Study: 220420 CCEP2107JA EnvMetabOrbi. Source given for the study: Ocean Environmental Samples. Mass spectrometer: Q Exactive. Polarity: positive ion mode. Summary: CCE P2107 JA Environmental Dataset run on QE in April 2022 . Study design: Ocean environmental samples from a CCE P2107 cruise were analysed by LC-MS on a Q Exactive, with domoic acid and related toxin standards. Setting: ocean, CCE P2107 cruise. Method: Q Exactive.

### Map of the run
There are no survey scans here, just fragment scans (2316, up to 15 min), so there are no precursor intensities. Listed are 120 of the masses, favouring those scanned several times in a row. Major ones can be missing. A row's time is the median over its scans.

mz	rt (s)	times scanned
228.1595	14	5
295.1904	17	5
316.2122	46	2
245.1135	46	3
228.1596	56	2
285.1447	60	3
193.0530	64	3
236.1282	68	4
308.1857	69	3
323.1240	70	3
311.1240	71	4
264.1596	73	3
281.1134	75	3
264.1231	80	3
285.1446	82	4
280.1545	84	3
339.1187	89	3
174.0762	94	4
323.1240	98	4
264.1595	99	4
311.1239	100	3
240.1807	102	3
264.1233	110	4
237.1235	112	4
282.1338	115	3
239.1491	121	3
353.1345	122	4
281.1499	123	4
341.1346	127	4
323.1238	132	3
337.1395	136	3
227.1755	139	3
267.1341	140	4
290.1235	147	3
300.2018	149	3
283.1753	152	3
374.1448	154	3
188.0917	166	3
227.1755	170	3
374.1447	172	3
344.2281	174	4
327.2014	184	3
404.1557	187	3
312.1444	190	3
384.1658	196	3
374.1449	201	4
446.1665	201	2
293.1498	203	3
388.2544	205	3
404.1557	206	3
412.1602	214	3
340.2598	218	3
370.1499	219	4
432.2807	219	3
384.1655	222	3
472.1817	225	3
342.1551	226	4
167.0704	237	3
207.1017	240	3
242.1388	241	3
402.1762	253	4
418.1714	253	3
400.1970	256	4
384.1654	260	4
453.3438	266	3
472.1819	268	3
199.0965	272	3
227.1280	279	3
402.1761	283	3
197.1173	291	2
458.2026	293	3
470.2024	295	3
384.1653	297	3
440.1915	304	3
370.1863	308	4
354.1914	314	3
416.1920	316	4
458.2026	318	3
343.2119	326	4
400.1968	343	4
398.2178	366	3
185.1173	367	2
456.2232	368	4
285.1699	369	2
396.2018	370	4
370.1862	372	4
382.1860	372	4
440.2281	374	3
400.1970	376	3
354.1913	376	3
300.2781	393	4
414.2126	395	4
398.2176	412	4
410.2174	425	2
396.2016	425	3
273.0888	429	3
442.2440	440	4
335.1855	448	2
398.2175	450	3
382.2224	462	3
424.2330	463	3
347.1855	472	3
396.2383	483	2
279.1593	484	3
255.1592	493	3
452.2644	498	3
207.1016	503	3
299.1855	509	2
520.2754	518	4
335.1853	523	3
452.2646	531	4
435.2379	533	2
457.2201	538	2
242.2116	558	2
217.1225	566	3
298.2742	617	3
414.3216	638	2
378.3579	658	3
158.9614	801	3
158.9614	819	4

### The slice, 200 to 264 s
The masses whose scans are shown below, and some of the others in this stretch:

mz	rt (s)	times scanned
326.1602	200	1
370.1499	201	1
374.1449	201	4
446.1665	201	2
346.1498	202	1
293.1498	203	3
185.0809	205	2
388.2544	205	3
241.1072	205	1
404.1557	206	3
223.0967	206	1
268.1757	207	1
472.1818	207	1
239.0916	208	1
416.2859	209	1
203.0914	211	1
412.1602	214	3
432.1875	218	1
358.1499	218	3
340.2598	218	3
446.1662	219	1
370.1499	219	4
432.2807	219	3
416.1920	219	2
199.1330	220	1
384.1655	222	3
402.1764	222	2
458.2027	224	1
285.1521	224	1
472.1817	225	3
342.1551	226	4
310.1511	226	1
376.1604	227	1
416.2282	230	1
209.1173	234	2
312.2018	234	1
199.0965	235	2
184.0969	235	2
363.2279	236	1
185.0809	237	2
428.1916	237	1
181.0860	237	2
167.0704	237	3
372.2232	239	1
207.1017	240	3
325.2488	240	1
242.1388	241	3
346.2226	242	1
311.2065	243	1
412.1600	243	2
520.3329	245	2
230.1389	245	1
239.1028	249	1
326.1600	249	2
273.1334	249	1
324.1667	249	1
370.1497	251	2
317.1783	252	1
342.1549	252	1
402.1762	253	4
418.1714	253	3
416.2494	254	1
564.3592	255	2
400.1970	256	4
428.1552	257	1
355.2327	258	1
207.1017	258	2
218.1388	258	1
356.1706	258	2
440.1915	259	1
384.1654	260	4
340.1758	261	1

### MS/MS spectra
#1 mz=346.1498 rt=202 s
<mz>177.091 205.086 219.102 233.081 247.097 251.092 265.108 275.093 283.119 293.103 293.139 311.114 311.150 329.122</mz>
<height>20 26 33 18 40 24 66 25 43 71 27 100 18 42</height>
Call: Likely formula C15H20O8 ([M+NH4]+, ion C15H24NO8+).
Assigned peaks: 177.091: C11H13O2+ (C4H11NO6 lost); 205.086: C12H13O3+; 219.102: C13H15O3+; 233.081: C13H13O4+; 247.097: C14H15O4+; 251.092: C13H15O5+; 265.108: C14H17O5+; 275.093: C15H15O5+; 283.119: C14H19O6+ (CH5NO2 lost); 293.103: C15H17O6+ (2 H2O + NH3 lost)

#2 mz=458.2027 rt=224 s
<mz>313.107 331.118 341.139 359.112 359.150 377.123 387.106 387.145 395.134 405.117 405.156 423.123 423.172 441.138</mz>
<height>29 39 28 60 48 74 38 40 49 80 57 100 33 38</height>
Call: Likely formula C21H28O10 ([M+NH4]+, ion C21H32NO10+).
Assigned peaks: 313.107: C18H17O5+; 331.118: C18H19O6+; 341.139: C20H21O5+; 359.112: C19H19O7+; 359.150: C20H23O6+; 377.123: C19H21O8+; 387.145: C21H23O7+; 395.134: C19H23O9+; 405.156: C21H25O8+ (2 H2O + NH3 lost)

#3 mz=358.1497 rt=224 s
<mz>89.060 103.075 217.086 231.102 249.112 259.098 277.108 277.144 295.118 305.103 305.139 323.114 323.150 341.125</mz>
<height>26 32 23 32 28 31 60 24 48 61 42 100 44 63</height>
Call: Likely formula C16H20O8 ([M+NH4]+, ion C16H24NO8+).
Assigned peaks: 89.060: C4H9O2+; 103.075: C5H11O2+; 217.086: C13H13O3+; 231.102: C14H15O3+; 249.112: C14H17O4+ (C2H7NO4 lost); 259.098: C15H15O4+; 277.108: C15H17O5+; 295.118: C15H19O6+ (CH5NO2 lost); 305.103: C16H17O6+ (2 H2O + NH3 lost)

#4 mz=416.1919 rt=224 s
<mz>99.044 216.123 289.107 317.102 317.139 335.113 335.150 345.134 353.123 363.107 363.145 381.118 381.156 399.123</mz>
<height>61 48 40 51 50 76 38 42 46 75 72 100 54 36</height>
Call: The ion is C19H30NO9+.
Assigned peaks: 99.044: C5H7O2+; 216.123: C10H18NO4+; 289.107: C16H17O5+; 317.102: C17H17O6+; 317.139: C18H21O5+; 335.113: C17H19O7+; 335.150: C18H23O6+; 345.134: C19H21O6+; 353.123: C17H21O8+; 363.145: C19H23O7+ (2 H2O + NH3 lost)

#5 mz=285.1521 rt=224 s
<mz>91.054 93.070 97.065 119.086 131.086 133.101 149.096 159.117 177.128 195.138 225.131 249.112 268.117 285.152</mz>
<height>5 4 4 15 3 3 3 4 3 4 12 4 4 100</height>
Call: Best ion formula, uncertain: C15H25O3S+.
Assigned peaks: 91.054: C7H7+ (C8H18O3S lost); 93.070: C7H9+ (C8H16O3S lost); 97.065: C6H9O+ (C9H16O2S lost); 119.086: C9H11+ (C6H14O3S lost); 131.086: C10H11+; 133.101: C10H13+ (C5H12O3S lost); 149.096: C10H13O+ (C5H12O2S lost); 159.117: C12H15+; 177.128: C12H17O+ (C3H8O2S lost); 195.138: C12H19O2+ (C3H6OS lost); 225.131: C13H21OS+ (C2H4O2 lost); 285.152: precursor

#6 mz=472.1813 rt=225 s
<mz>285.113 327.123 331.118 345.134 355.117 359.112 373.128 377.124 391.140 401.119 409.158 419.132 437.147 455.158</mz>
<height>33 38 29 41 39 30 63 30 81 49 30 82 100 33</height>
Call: The ion is C21H30NO11+.
Assigned peaks: 327.123: C19H19O5+; 331.118: C18H19O6+; 345.134: C19H21O6+; 355.117: C20H19O6+; 373.128: C20H21O7+; 377.124: C19H21O8+; 391.140: C20H23O8+; 409.158: C16H27NO11+•

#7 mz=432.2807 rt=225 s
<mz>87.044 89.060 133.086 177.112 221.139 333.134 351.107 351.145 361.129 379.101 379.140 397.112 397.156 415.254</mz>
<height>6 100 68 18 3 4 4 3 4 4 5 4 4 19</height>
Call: [M+NH4]+ of C18H38O10, probably Nonaethylene glycol, OCCOCCOCCOCCOCCOCCOCCOCCOCCO. Class: Organooxygen compounds.
Candidates for C18H38O10 [M+NH4]+, with the chance of each: Nonaethylene glycol, OCCOCCOCCOCCOCCOCCOCCOCCOCCO (0.85); something else (0.15)
Assigned peaks: 87.044: C4H7O2+; 89.060: C4H9O2+; 133.086: C6H13O3+; 177.112: C8H17O4+; 415.254: C18H39O10+ (NH3 lost)

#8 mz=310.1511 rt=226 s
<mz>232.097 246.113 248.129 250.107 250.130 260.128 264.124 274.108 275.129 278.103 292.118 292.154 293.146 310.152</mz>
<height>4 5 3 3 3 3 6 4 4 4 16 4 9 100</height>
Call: Precursor loses C2H4O2 to 250.130.

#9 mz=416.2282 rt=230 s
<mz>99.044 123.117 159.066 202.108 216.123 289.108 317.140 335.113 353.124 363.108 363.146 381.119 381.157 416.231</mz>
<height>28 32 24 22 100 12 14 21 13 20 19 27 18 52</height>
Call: Fragments with one fitting formula: 159.066 C7H11O4+, 123.117 C9H15+, 99.044 C5H7O2+. Tentative formulas, best first: C20H34NO8+, score 0.23.

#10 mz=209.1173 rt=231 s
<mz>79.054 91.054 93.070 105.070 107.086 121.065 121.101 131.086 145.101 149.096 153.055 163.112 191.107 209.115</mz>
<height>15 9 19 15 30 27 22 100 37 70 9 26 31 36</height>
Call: [M+H-H2O]+ of C12H18O4; a weak lead is 12-hydroxyjasmonic acid, O=C(O)CC1CCC(=O)C1CC=CCCO or something close to it.
Candidates for C12H18O4 [M+H-H2O]+, with the chance of each: 12-hydroxyjasmonic acid, O=C(O)CC1CCC(=O)C1CC=CCCO (0.11); 4'-hydroxyjasmonic acid, CC(O)C=CCC1C(=O)CCC1CC(=O)O (0.06); something else (0.83)
Assigned peaks: 79.054: C6H7+ (C6H10O3 lost); 91.054: C7H7+ (C5H10O3 lost); 93.070: C7H9+ (C5H8O3 lost); 105.070: C8H9+ (C4H8O3 lost); 107.086: C8H11+ (C4H6O3 lost); 121.065: C8H9O+ (C4H8O2 lost); 121.101: C9H13+ (C3H4O3 lost); 131.086: C10H11+ (C2H6O3 lost); 145.101: C11H13+ (CH2O2 + H2O lost); 149.096: C10H13O+ (C2H4O2 lost); 153.055: C8H9O3+ (C4H8 lost); 163.112: C11H15O+ (CH2O2 lost); 191.107: C12H15O2+ (H2O lost)

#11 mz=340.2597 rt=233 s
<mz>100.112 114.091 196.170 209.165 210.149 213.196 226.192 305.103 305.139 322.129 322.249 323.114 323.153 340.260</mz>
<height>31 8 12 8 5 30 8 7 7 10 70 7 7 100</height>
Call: Likely formula C18H33N3O3 ([M+H]+, ion C18H34N3O3+).
Candidates for C18H33N3O3 [M+H]+, with the chance of each: O=C1CCCCCNC(=O)CCCCC(=O)NCCCCCCN1 (in silico) (0.17); O=C1CCCCCNC(=O)CCCCCNC(=O)CCCCCN1 (0.12); something else (0.71)
Assigned peaks: 100.112: C6H14N+; 114.091: C6H12NO+; 196.170: C12H22NO+ (C6H12N2O2 lost); 209.165: C12H21N2O+ (C6H13NO2 lost); 210.149: C12H20NO2+ (C6H14N2O lost); 213.196: C12H25N2O+ (C6H9NO2 lost); 226.192: C12H24N3O+ (C6H10O2 lost); 322.249: C18H32N3O2+ (H2O lost); 340.260: precursor

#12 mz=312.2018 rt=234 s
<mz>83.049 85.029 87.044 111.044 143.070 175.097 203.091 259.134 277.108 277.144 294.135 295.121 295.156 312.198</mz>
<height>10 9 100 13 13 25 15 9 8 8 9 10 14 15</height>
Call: Likely formula C13H26O7 ([M+NH4]+, ion C13H30NO7+).
Assigned peaks: 83.049: C5H7O+; 85.029: C4H5O2+; 87.044: C4H7O2+; 111.044: C6H7O2+; 143.070: C7H11O3+

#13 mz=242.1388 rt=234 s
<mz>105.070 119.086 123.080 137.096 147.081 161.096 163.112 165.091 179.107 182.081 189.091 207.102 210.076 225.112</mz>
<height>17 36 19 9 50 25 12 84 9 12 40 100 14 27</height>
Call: The ion is C12H20NO4+.
Assigned peaks: 105.070: C8H9+ (C4H11NO4 lost); 119.086: C9H11+ (C3H9NO4 lost); 123.080: C8H11O+ (C4H9NO3 lost); 137.096: C9H13O+ (C3H7NO3 lost); 147.081: C10H11O+; 161.096: C11H13O+; 163.112: C11H15O+ (CH5NO3 lost); 165.091: C10H13O2+ (C2H7NO2 lost); 179.107: C11H15O2+ (CH5NO2 lost); 182.081: C9H12NO3+ (C3H8O lost); 189.091: C12H13O2+ (2 H2O + NH3 lost); 207.102: C12H15O3+ (H2O + NH3 lost); 225.112: C12H17O4+ (NH3 lost)

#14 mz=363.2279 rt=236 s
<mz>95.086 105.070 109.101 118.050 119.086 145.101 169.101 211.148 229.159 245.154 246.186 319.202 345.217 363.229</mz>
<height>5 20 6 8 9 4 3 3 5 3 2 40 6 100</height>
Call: The ion is C20H31N2O4+.
Assigned peaks: 95.086: C7H11+; 105.070: C8H9+; 109.101: C8H13+; 118.050: C4H8NO3+; 119.086: C9H11+; 145.101: C11H13+; 169.101: C13H13+ (C7H18N2O4 lost); 211.148: C16H19+ (C4H12N2O4 lost); 229.159: C16H21O+ (C4H10N2O3 lost); 245.154: C16H21O2+ (C4H10N2O2 lost); 246.186: C16H24NO+ (C4H7NO3 lost); 319.202: C18H27N2O3+ (C2H4O lost); 345.217: C20H29N2O3+ (H2O lost); 363.229: precursor

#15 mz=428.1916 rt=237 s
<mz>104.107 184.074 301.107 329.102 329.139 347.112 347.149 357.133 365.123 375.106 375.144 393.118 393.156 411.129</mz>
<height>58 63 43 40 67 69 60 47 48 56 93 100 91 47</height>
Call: Precursor loses H2O + NH3 to 393.156. Fragments with one fitting formula: 104.107 C5H14NO+.

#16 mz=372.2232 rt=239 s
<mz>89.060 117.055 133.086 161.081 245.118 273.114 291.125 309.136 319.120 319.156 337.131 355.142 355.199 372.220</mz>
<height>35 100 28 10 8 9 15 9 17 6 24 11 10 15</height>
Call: [M+NH4]+ of C15H30O9; a weak lead is COC(=O)COCCOCCOCCOCCOCCOCCO or something close to it. Class: Carboxylic acids and derivatives.
Candidates for C15H30O9 [M+NH4]+, with the chance of each: COC(=O)COCCOCCOCCOCCOCCOCCO (0.17); O=C(O)CCOCCOCCOCCOCCOCCOCCO (0.04); something else (0.79)
Assigned peaks: 89.060: C4H9O2+; 117.055: C5H9O3+; 133.086: C6H13O3+; 161.081: C7H13O4+; 372.220: precursor

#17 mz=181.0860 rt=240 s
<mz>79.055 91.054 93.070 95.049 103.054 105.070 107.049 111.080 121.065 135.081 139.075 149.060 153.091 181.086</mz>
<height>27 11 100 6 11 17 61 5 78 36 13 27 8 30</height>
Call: The ion is C10H13O3+.
Assigned peaks: 79.055: C6H7+ (C4H6O3 lost); 91.054: C7H7+ (C3H6O3 lost); 93.070: C7H9+ (C3H4O3 lost); 95.049: C6H7O+ (C4H6O2 lost); 103.054: C8H7+ (C2H6O3 lost); 105.070: C8H9+ (C2H4O3 lost); 107.049: C7H7O+ (C3H6O2 lost); 111.080: C7H11O+ (C3H2O2 lost); 121.065: C8H9O+ (C2H4O2 lost); 135.081: C9H11O+ (CH2O2 lost); 139.075: C8H11O2+ (C2H2O lost); 149.060: C9H9O2+ (CH4O lost); 153.091: C9H13O2+ (CO lost); 181.086: precursor

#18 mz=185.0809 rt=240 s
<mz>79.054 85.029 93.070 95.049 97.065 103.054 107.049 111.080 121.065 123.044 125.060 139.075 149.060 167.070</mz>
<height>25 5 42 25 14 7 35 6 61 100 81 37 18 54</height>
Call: The ion is C9H13O4+.
Assigned peaks: 79.054: C6H7+ (C3H6O4 lost); 85.029: C4H5O2+ (C5H8O2 lost); 93.070: C7H9+ (C2H4O4 lost); 95.049: C6H7O+ (C3H6O3 lost); 97.065: C6H9O+ (C3H4O3 lost); 103.054: C8H7+; 107.049: C7H7O+ (C2H6O3 lost); 111.080: C7H11O+ (C2H2O3 lost); 121.065: C8H9O+ (CH2O2 + H2O lost); 123.044: C7H7O2+ (C2H6O2 lost); 125.060: C7H9O2+ (C2H4O2 lost); 139.075: C8H11O2+ (CH2O2 lost); 149.060: C9H9O2+ (2 H2O lost); 167.070: C9H11O3+ (H2O lost)

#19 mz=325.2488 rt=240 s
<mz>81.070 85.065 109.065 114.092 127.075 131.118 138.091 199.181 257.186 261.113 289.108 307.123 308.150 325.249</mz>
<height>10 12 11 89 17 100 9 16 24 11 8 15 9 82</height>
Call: The ion is C18H33N2O3+.
Assigned peaks: 81.070: C6H9+; 85.065: C5H9O+; 109.065: C7H9O+; 114.092: C6H12NO+; 127.075: C7H11O2+ (C11H22N2O lost); 131.118: C6H15N2O+ (C12H18O2 lost); 138.091: C8H12NO+ (C10H21NO2 lost); 199.181: C11H23N2O+ (C7H10O2 lost); 257.186: C13H25N2O3+ (C5H8 lost); 325.249: precursor

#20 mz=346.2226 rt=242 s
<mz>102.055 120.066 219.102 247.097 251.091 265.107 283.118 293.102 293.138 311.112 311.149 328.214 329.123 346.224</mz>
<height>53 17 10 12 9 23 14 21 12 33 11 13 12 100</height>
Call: Likely formula C17H31NO6 ([M+H]+, ion C17H32NO6+).

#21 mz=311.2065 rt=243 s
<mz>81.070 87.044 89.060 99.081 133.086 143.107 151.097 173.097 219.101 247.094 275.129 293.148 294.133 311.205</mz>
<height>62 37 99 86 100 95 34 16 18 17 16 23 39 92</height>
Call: Likely formula C14H30O7 ([M+H]+, ion C14H31O7+).
Assigned peaks: 81.070: C6H9+; 87.044: C4H7O2+; 89.060: C4H9O2+; 99.081: C6H11O+; 133.086: C6H13O3+ (C8H18O4 lost); 143.107: C8H15O2+; 151.097: C6H15O4+ (C8H16O3 lost); 311.205: precursor

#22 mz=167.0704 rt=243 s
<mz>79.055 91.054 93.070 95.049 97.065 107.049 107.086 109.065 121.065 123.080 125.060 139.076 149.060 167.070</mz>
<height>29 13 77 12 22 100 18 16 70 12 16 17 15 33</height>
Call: The ion is C9H11O3+.
Assigned peaks: 79.055: C6H7+ (C3H4O3 lost); 91.054: C7H7+ (C2H4O3 lost); 93.070: C7H9+ (C2H2O3 lost); 95.049: C6H7O+ (C3H4O2 lost); 97.065: C6H9O+ (C3H2O2 lost); 107.049: C7H7O+ (C2H4O2 lost); 109.065: C7H9O+ (C2H2O2 lost); 121.065: C8H9O+ (CH2O2 lost); 123.080: C8H11O+ (CO2 lost); 125.060: C7H9O2+ (C2H2O lost); 139.076: C8H11O2+ (CO lost); 149.060: C9H9O2+ (H2O lost); 167.070: precursor

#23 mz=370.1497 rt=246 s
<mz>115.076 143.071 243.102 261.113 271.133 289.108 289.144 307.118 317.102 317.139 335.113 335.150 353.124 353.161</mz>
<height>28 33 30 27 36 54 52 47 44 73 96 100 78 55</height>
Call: The ion is C17H24NO8+.
Assigned peaks: 115.076: C6H11O2+; 143.071: C7H11O3+; 243.102: C15H15O3+; 261.113: C15H17O4+ (C2H7NO4 lost); 289.108: C16H17O5+; 307.118: C16H19O6+ (CH5NO2 lost); 317.102: C17H17O6+ (2 H2O + NH3 lost); 335.113: C17H19O7+ (H2O + NH3 lost); 353.124: C17H21O8+ (NH3 lost)

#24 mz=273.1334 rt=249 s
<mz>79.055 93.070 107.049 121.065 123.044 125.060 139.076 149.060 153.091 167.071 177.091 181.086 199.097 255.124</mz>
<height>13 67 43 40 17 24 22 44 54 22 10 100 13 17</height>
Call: Likely formula C13H20O6 ([M+H]+, ion C13H21O6+).
Assigned peaks: 79.055: C6H7+ (C7H14O6 lost); 93.070: C7H9+ (C6H12O6 lost); 107.049: C7H7O+ (C6H14O5 lost); 121.065: C8H9O+ (C5H12O5 lost); 123.044: C7H7O2+ (C6H14O4 lost); 125.060: C7H9O2+ (C6H12O4 lost); 139.076: C8H11O2+ (C5H10O4 lost); 149.060: C9H9O2+; 153.091: C9H13O2+ (C4H8O4 lost); 167.071: C9H11O3+ (C4H10O3 lost); 177.091: C11H13O2+; 181.086: C10H13O3+ (C3H8O3 lost); 199.097: C10H15O4+ (C3H6O2 lost)

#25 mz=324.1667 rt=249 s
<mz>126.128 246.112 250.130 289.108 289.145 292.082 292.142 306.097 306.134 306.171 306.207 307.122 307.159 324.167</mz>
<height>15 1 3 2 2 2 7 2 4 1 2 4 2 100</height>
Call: Fragments with one fitting formula: 126.128 C8H16N+.

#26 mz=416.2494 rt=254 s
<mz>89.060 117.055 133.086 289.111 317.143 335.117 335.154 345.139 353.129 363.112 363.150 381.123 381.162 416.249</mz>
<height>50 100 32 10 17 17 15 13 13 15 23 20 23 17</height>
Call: [M+NH4]+ of C17H34O10; a weak lead is COC(=O)COCCOCCOCCOCCOCCOCCOCCO or something close to it. Class: Carboxylic acids and derivatives.
Candidates for C17H34O10 [M+NH4]+, with the chance of each: COC(=O)COCCOCCOCCOCCOCCOCCOCCO (0.38); something else (0.62)
Assigned peaks: 89.060: C4H9O2+; 117.055: C5H9O3+; 133.086: C6H13O3+; 416.249: precursor

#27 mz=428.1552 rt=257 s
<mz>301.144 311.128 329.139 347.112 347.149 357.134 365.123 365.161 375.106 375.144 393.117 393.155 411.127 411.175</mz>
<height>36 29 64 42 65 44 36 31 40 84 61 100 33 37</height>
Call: Likely formula C19H22O10 ([M+NH4]+, ion C19H26NO10+).
Assigned peaks: 301.144: C18H21O4+ (CH5NO6 lost); 347.112: C18H19O7+; 365.123: C18H21O8+ (CH5NO2 lost)

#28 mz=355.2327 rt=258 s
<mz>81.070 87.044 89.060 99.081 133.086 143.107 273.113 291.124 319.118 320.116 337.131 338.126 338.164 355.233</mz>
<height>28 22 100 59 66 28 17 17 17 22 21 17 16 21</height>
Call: Likely formula C16H34O8 ([M+H]+, ion C16H35O8+).
Assigned peaks: 81.070: C6H9+; 87.044: C4H7O2+; 89.060: C4H9O2+; 99.081: C6H11O+; 133.086: C6H13O3+; 143.107: C8H15O2+; 355.233: precursor

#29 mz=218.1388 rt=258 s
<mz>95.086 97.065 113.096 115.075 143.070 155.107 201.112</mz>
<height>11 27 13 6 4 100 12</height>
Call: The ion is C10H20NO4+.
Assigned peaks: 95.086: C7H11+ (C3H9NO4 lost); 97.065: C6H9O+ (C4H11NO3 lost); 113.096: C7H13O+ (C3H7NO3 lost); 115.075: C6H11O2+ (C4H9NO2 lost); 143.070: C7H11O3+ (C3H9NO lost); 155.107: C9H15O2+ (CH5NO2 lost); 201.112: C10H17O4+ (NH3 lost)

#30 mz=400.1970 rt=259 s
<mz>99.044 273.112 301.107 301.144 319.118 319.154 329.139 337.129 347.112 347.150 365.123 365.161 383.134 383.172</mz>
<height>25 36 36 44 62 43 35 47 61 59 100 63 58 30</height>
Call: Likely formula C19H26O8 ([M+NH4]+, ion C19H30NO8+).
Assigned peaks: 99.044: C5H7O2+; 273.112: C16H17O4+; 301.107: C17H17O5+; 301.144: C18H21O4+; 319.118: C17H19O6+; 319.154: C18H23O5+; 329.139: C19H21O5+; 337.129: C17H21O7+; 347.150: C19H23O6+ (2 H2O + NH3 lost); 365.161: C19H25O7+ (H2O + NH3 lost)

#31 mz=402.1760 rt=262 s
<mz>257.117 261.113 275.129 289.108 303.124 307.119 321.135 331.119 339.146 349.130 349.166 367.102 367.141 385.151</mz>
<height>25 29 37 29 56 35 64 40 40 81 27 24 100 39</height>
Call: Likely formula C18H24O9 ([M+NH4]+, ion C18H28NO9+).
Assigned peaks: 257.117: C16H17O3+; 261.113: C15H17O4+; 275.129: C16H19O4+; 289.108: C16H17O5+; 303.124: C17H19O5+; 331.119: C18H19O6+; 385.151: C18H25O9+ (NH3 lost)

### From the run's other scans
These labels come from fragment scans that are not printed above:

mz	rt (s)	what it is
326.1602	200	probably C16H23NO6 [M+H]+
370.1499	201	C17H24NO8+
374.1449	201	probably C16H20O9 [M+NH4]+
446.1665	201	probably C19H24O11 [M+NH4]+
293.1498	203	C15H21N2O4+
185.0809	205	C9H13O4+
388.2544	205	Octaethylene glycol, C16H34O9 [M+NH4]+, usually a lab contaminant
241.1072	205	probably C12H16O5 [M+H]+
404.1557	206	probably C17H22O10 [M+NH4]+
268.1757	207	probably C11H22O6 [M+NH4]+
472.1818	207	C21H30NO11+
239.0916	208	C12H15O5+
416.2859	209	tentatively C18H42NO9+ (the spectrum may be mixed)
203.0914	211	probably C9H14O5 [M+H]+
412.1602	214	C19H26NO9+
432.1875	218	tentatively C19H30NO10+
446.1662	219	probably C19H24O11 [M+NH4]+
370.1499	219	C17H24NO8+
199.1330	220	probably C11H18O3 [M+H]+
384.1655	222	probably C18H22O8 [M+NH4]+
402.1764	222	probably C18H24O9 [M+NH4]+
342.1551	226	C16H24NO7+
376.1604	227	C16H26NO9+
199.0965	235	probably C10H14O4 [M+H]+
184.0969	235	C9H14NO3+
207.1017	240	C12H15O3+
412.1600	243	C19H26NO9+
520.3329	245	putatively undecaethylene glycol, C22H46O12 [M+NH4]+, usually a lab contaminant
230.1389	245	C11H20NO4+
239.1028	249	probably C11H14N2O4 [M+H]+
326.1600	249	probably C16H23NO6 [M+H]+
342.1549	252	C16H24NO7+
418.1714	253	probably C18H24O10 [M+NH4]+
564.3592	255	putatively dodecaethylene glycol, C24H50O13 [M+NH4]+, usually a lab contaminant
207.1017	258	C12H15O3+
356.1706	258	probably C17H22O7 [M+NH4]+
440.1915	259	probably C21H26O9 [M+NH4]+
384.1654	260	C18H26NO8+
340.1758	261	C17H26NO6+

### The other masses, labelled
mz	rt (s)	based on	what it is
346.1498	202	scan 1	probably C15H20O8 [M+NH4]+
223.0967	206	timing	probably [M+H-H2O]+ of the molecule that gives 241.1072 (C12H16O5)
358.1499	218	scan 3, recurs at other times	probably C16H20O8 [M+NH4]+ (perhaps background, or a peak's tail)
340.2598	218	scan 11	probably C18H33N3O3 [M+H]+
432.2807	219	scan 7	likely Nonaethylene glycol, C18H38O10 [M+NH4]+, usually a lab contaminant
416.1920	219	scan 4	C19H30NO9+
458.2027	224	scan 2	probably C21H28O10 [M+NH4]+
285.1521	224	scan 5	tentatively C15H25O3S+
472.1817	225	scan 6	C21H30NO11+
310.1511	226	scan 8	unknown
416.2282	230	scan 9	unknown
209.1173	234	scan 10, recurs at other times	tentatively 12-hydroxyjasmonic acid or an isomer, C12H18O4 [M+H-H2O]+ (perhaps background, or a peak's tail)
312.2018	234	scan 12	probably C13H26O7 [M+NH4]+
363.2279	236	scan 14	C20H31N2O4+
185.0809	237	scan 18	C9H13O4+
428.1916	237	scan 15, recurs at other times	unknown (perhaps background, or a peak's tail)
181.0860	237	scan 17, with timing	probably [M+H-H2O]+ of the molecule that gives 199.0965 (C10H14O4)
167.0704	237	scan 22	C9H11O3+
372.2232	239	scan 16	tentatively COC(=O)COCCOCCOCCOCCOCCOCCO or an isomer, C15H30O9 [M+NH4]+, usually a lab contaminant
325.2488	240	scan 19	C18H33N2O3+
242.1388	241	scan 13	C12H20NO4+
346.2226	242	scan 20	probably C17H31NO6 [M+H]+
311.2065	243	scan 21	probably C14H30O7 [M+H]+
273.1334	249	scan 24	probably C13H20O6 [M+H]+
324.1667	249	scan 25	unknown
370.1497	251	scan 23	C17H24NO8+
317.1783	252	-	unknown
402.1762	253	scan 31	probably C18H24O9 [M+NH4]+
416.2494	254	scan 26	tentatively COC(=O)COCCOCCOCCOCCOCCOCCOCCO or an isomer, C17H34O10 [M+NH4]+, usually a lab contaminant
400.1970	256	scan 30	probably C19H26O8 [M+NH4]+
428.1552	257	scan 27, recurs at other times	probably C19H22O10 [M+NH4]+ (perhaps background, or a peak's tail)
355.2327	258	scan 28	probably C16H34O8 [M+H]+
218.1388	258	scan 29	C10H20NO4+

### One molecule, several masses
- At 205 s, 2 masses probably come from one molecule, C12H16O5: 241.1072 [M+H]+ and 223.0967 [M+H-H2O]+.
- At 235 s, 2 masses probably come from one molecule, C10H14O4: 199.0965 [M+H]+ and 181.0860 [M+H-H2O]+.